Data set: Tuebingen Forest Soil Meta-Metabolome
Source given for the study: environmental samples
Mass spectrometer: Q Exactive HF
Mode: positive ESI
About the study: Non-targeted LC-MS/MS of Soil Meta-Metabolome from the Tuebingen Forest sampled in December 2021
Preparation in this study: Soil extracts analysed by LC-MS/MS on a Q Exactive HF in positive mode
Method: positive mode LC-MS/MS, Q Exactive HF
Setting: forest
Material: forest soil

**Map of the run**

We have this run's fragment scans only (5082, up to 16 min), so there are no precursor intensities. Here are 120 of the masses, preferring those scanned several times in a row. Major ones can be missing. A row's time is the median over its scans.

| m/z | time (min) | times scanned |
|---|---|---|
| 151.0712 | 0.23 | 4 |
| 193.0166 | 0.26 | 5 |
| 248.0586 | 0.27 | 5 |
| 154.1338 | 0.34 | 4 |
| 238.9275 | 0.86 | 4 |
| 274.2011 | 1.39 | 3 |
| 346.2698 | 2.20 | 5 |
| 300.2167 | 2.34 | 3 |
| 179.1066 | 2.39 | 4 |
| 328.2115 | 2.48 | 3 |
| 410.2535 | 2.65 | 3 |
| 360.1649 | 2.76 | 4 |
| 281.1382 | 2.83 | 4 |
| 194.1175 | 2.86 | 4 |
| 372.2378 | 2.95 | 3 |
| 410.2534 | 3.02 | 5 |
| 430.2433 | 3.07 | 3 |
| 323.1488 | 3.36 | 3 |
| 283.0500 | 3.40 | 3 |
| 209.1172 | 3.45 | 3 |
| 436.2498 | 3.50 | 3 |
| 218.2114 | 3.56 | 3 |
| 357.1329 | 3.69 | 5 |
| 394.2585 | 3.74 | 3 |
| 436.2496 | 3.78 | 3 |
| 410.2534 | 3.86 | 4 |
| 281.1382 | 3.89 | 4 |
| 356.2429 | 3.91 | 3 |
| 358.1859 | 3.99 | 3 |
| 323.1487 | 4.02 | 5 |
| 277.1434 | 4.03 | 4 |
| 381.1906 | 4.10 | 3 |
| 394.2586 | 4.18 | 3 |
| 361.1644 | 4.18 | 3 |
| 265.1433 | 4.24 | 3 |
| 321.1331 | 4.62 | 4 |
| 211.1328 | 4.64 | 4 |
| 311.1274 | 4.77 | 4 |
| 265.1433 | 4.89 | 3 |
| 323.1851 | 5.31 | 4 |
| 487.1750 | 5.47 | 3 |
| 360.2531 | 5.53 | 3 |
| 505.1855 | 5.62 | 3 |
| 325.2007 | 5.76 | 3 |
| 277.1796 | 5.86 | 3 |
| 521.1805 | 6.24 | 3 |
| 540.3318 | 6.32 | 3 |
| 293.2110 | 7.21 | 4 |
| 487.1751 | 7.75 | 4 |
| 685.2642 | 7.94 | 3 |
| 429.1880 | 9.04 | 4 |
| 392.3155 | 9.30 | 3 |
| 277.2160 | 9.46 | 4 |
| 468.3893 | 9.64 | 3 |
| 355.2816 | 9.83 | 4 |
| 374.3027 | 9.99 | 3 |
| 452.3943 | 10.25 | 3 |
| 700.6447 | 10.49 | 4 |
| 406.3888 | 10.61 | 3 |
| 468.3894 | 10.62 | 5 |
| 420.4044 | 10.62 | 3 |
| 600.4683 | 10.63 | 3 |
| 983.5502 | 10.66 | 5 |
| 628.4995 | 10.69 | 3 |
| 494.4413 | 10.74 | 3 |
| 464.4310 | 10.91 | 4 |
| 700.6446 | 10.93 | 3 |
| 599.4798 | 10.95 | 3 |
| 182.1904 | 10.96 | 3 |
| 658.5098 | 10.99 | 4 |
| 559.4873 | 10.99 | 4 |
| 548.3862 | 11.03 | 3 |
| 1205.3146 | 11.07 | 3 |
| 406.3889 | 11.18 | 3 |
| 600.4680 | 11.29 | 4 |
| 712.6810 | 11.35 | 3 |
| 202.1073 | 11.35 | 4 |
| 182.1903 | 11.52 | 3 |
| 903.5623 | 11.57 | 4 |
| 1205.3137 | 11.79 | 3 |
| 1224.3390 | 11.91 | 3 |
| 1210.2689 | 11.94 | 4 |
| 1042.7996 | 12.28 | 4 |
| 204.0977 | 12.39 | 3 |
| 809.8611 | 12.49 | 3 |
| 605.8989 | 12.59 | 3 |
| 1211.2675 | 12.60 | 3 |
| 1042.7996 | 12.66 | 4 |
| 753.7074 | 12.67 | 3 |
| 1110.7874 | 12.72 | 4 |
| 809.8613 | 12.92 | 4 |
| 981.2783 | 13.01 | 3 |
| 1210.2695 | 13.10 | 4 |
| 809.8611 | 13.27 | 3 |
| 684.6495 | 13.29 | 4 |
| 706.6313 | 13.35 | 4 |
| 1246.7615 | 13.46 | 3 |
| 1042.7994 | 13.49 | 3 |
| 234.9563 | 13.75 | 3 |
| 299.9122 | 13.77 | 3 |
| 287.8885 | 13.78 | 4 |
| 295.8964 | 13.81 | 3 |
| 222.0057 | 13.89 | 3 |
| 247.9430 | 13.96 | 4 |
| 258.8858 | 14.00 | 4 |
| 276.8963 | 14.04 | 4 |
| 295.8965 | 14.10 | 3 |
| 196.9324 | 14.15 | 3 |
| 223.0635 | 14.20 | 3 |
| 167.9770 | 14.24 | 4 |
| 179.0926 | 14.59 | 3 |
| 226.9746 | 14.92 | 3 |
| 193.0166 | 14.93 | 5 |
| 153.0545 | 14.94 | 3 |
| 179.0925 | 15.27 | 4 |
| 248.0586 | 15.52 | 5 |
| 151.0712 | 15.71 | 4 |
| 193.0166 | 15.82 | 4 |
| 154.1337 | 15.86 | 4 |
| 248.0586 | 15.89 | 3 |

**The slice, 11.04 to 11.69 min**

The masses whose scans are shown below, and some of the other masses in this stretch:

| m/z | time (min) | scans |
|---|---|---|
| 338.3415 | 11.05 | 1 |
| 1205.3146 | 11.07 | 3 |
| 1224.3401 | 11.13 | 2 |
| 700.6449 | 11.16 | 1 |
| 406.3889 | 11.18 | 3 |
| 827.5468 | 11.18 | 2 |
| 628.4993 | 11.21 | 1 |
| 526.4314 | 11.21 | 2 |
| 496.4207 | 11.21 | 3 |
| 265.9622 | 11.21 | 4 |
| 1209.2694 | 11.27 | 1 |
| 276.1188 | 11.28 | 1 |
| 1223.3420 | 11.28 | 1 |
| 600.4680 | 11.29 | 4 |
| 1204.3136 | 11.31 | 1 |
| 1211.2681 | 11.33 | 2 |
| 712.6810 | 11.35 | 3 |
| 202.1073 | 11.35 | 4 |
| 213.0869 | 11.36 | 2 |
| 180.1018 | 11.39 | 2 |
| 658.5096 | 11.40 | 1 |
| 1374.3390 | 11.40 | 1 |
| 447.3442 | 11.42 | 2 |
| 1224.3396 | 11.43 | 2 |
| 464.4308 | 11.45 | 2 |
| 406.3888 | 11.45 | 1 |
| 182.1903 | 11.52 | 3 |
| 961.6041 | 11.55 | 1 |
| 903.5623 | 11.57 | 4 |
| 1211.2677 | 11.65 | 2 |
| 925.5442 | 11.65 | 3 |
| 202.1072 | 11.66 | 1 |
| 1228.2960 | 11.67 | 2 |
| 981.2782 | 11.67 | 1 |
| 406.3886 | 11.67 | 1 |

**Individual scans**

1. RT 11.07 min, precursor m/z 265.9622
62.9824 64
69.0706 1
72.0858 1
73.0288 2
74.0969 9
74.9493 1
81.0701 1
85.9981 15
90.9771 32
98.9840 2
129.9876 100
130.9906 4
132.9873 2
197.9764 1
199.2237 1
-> Likely inorganic or metal-containing ion. Confidence 0.80.

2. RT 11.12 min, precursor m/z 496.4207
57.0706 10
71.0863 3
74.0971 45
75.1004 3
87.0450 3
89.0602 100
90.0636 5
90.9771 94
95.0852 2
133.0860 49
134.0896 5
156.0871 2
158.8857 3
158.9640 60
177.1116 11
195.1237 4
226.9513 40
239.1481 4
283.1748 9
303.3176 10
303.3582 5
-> Best ion formula, uncertain: C26H58NO7+. Confidence 0.67.
Peaks:
57.0706 C4H9+
283.1748 C12H27O7+

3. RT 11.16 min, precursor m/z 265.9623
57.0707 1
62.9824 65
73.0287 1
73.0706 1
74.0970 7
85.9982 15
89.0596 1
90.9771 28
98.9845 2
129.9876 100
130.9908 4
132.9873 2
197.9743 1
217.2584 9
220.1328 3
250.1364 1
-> Likely inorganic or metal-containing ion. Confidence 0.80.

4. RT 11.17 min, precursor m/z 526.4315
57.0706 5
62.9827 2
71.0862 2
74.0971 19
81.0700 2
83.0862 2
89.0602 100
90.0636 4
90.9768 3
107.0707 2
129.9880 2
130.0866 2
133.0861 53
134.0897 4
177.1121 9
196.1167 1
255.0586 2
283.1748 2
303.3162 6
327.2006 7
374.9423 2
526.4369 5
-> Best ion formula, uncertain: C27H60NO8+. Confidence 0.62.
Structure candidates for C27H56O8 [M+NH4]+, most likely first:
CCCCCCCCCCCCCOCCOCCOCCOCCOCCOCCOCCO (0.24)
CC(C)CCCCCCCCCCOCCOCCOCCOCCOCCOCCOCCO (0.03)
CCCCCCCCCCCC(C)OCCOCCOCCOCCOCCOCCOCCO (in silico) (0.03)
something else (0.70)
Peaks:
57.0706 C4H9+
526.4369 precursor

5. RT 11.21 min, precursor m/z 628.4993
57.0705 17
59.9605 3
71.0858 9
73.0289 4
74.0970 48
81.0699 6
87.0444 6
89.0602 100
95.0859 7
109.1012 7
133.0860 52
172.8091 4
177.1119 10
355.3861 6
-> Best ion formula, uncertain: C32H70NO10+. Confidence 0.88.
Peaks:
57.0705 C4H9+
71.0858 C5H11+
73.0289 C3H5O2+
81.0699 C6H9+
87.0444 C4H7O2+
89.0602 C4H9O2+
95.0859 C7H11+
109.1012 C8H13+
177.1119 C8H17O4+

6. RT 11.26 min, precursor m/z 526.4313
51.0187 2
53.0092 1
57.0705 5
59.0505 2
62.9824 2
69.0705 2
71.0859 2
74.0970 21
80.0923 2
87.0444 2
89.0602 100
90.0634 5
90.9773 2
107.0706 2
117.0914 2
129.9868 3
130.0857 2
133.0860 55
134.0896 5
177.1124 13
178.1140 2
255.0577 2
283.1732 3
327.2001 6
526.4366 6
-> Best ion formula, uncertain: C27H60NO8+. Confidence 0.62.
Peaks:
57.0705 C4H9+
526.4366 precursor

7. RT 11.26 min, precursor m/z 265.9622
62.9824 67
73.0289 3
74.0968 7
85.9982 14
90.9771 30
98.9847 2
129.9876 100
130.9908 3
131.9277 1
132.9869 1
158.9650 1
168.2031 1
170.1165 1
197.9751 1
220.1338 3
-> Likely inorganic or metal-containing ion. Confidence 0.80.

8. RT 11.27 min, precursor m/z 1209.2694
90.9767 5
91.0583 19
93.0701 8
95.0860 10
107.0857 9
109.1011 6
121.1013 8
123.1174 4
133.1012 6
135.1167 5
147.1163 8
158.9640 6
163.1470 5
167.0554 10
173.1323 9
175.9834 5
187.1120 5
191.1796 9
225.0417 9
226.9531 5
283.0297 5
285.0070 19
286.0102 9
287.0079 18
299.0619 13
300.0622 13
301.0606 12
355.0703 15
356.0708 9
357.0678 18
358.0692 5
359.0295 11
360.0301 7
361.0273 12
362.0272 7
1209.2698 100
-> Small ions: 173.1323 C13H17+, 135.1167 C10H15+, 123.1174 C9H15+, 109.1011 C8H13+, 107.0857 C8H11+, 95.0860 C7H11+, 93.0701 C7H9+.

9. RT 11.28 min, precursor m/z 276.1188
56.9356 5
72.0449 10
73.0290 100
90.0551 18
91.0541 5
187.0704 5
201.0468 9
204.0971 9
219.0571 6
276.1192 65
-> Composition C10H18N3O6+; not identified further. Confidence 0.96.
Peaks:
72.0449 C3H6NO+
73.0290 C3H5O2+
90.0551 C3H8NO2+
91.0541 C7H7+
276.1192 precursor

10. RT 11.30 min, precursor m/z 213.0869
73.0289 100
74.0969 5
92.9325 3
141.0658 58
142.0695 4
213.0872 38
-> Composition C9H13N2O4+; not identified further. Confidence 0.99.
Peaks:
73.0289 C3H5O2+
141.0658 C6H9N2O2+ (loss of C3H4O2)
213.0872 precursor

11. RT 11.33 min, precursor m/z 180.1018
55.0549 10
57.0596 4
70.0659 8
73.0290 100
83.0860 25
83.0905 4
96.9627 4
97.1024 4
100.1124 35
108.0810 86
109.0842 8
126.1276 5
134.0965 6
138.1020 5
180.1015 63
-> Composition C10H14NO2+; not identified further. Confidence 1.00.
Peaks:
55.0549 C4H7+
70.0659 C4H8N+
73.0290 C3H5O2+
83.0860 C6H11+ (loss of C4H3NO2)
108.0810 C7H10N+ (loss of C3H4O2)
134.0965 C9H12N+ (loss of CH2O2)
180.1015 precursor

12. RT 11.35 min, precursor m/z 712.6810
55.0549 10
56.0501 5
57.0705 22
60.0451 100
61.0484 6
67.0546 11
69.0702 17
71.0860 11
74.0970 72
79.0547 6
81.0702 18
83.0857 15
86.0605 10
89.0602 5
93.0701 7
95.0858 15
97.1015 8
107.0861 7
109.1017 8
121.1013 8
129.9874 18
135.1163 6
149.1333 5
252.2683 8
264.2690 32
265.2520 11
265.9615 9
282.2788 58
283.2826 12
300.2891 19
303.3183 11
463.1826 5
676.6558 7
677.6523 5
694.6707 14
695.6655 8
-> Ion C44H90NO5+, likely [M+H]+ of C44H89NO5; structure open. Confidence 0.95.
Peaks:
55.0549 C4H7+
56.0501 C3H6N+
57.0705 C4H9+
60.0451 C2H6NO+
67.0546 C5H7+
69.0702 C5H9+
71.0860 C5H11+
74.0970 C4H12N+
79.0547 C6H7+
81.0702 C6H9+
83.0857 C6H11+
86.0605 C4H8NO+
93.0701 C7H9+
95.0858 C7H11+
97.1015 C7H13+
107.0861 C8H11+
109.1017 C8H13+
135.1163 C10H15+
149.1333 C11H17+
252.2683 C17H34N+
264.2690 C18H34N+
282.2788 C18H36NO+
694.6707 C44H88NO4+ (loss of H2O)

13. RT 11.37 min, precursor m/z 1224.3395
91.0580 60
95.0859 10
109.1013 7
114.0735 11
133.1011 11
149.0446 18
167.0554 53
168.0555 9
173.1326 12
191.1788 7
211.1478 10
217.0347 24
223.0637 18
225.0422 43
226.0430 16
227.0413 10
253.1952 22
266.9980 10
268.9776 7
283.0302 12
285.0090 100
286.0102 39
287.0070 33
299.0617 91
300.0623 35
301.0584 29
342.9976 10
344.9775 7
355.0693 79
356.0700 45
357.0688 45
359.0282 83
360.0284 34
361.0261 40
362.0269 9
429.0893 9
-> Likely siloxane background ion. Confidence 0.95.

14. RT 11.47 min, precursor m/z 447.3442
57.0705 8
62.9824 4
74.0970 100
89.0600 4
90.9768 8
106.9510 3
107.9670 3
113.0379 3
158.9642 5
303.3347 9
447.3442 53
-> Composition C26H48NaO4+; not identified further. Another ion of the same compound would help confirm this. Some main peaks are unassigned, so the spectrum may be mixed.

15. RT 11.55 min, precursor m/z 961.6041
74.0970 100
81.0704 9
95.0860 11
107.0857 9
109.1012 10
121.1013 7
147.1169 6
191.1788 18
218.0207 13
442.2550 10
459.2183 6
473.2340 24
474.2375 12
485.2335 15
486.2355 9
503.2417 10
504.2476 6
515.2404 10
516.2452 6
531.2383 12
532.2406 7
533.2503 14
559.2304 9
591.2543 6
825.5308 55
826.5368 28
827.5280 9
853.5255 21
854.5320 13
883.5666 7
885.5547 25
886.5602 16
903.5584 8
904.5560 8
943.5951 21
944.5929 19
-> Mass differences fit H2O to 943.5951. Small ions: 109.1012 C8H13+, 107.0857 C8H11+, 95.0860 C7H11+, 81.0704 C6H9+, 74.0970 C4H12N+.

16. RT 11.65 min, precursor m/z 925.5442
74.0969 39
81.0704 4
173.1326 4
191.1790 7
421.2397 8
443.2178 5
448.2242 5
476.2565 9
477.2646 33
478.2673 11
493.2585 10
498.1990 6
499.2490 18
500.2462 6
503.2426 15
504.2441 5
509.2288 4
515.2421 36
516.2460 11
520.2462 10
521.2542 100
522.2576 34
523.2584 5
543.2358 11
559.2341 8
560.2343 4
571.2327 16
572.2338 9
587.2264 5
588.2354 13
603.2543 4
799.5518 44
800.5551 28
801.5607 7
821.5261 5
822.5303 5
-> [M+Na]+ of C55H74N4O7; a weak lead is C=Cc1c(C)c2cc3nc(c4c5nc(cc6[nH]c(cc1[nH]2)c(C)c6CC)C(C)=C5C(=O)OC4(O)C(=O)OC)C(CCC(=O)OCC=C(C)CCCC(C)CCCC(C)CCCC(C)C)C3C or something close to it. Another ion of the same compound would help confirm this. Confidence 0.55.
Peaks:
74.0969 C4H12N+
173.1326 C13H17+
191.1790 C14H23+
421.2397 C28H29N4+
443.2178 C24H31N2O6+
509.2288 C28H33N2O7+
543.2358 C31H36NaO7+
571.2327 C33H32N4NaO4+
587.2264 C33H32N4NaO5+
821.5261 C53H70N2NaO4+

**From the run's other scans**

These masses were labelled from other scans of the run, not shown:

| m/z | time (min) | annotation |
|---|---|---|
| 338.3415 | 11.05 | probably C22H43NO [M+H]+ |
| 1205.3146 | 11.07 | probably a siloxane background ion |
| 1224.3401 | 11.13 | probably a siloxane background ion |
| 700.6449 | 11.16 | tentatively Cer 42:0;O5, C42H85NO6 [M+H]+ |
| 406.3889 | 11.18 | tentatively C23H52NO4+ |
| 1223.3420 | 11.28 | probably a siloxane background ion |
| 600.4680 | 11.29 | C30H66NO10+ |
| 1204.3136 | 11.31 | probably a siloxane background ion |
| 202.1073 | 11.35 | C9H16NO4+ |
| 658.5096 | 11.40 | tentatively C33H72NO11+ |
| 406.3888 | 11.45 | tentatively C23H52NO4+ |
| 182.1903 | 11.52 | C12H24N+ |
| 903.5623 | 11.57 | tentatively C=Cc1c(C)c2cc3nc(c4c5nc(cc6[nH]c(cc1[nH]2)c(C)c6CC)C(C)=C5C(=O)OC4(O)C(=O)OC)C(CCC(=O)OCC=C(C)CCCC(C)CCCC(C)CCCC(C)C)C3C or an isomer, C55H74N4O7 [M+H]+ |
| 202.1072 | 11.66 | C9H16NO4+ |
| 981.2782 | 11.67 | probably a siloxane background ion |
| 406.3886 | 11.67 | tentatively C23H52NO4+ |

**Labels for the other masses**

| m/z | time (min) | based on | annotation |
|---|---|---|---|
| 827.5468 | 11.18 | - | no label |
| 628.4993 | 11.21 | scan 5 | tentatively C32H70NO10+ |
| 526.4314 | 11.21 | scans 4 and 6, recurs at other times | tentatively C27H60NO8+ (perhaps background, or a peak's tail) |
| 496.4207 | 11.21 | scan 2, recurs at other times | tentatively C26H58NO7+ (perhaps background, or a peak's tail) |
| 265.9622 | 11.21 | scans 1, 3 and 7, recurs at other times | probably an inorganic or metal-containing ion (perhaps background, or a peak's tail) |
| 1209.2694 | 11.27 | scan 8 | no label |
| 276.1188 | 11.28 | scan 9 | C10H18N3O6+ |
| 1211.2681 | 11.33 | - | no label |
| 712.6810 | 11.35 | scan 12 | probably C44H89NO5 [M+H]+ |
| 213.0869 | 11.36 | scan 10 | C9H13N2O4+ |
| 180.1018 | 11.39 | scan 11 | C10H14NO2+ |
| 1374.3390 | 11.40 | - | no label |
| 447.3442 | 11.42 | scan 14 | probably C26H48NaO4+ (the spectrum may be mixed) |
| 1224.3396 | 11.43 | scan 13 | probably a siloxane background ion |
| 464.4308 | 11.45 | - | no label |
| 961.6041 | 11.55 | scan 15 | no label |
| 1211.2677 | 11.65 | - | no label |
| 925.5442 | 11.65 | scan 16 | tentatively C=Cc1c(C)c2cc3nc(c4c5nc(cc6[nH]c(cc1[nH]2)c(C)c6CC)C(C)=C5C(=O)OC4(O)C(=O)OC)C(CCC(=O)OCC=C(C)CCCC(C)CCCC(C)CCCC(C)C)C3C or an isomer, C55H74N4O7 [M+Na]+ |
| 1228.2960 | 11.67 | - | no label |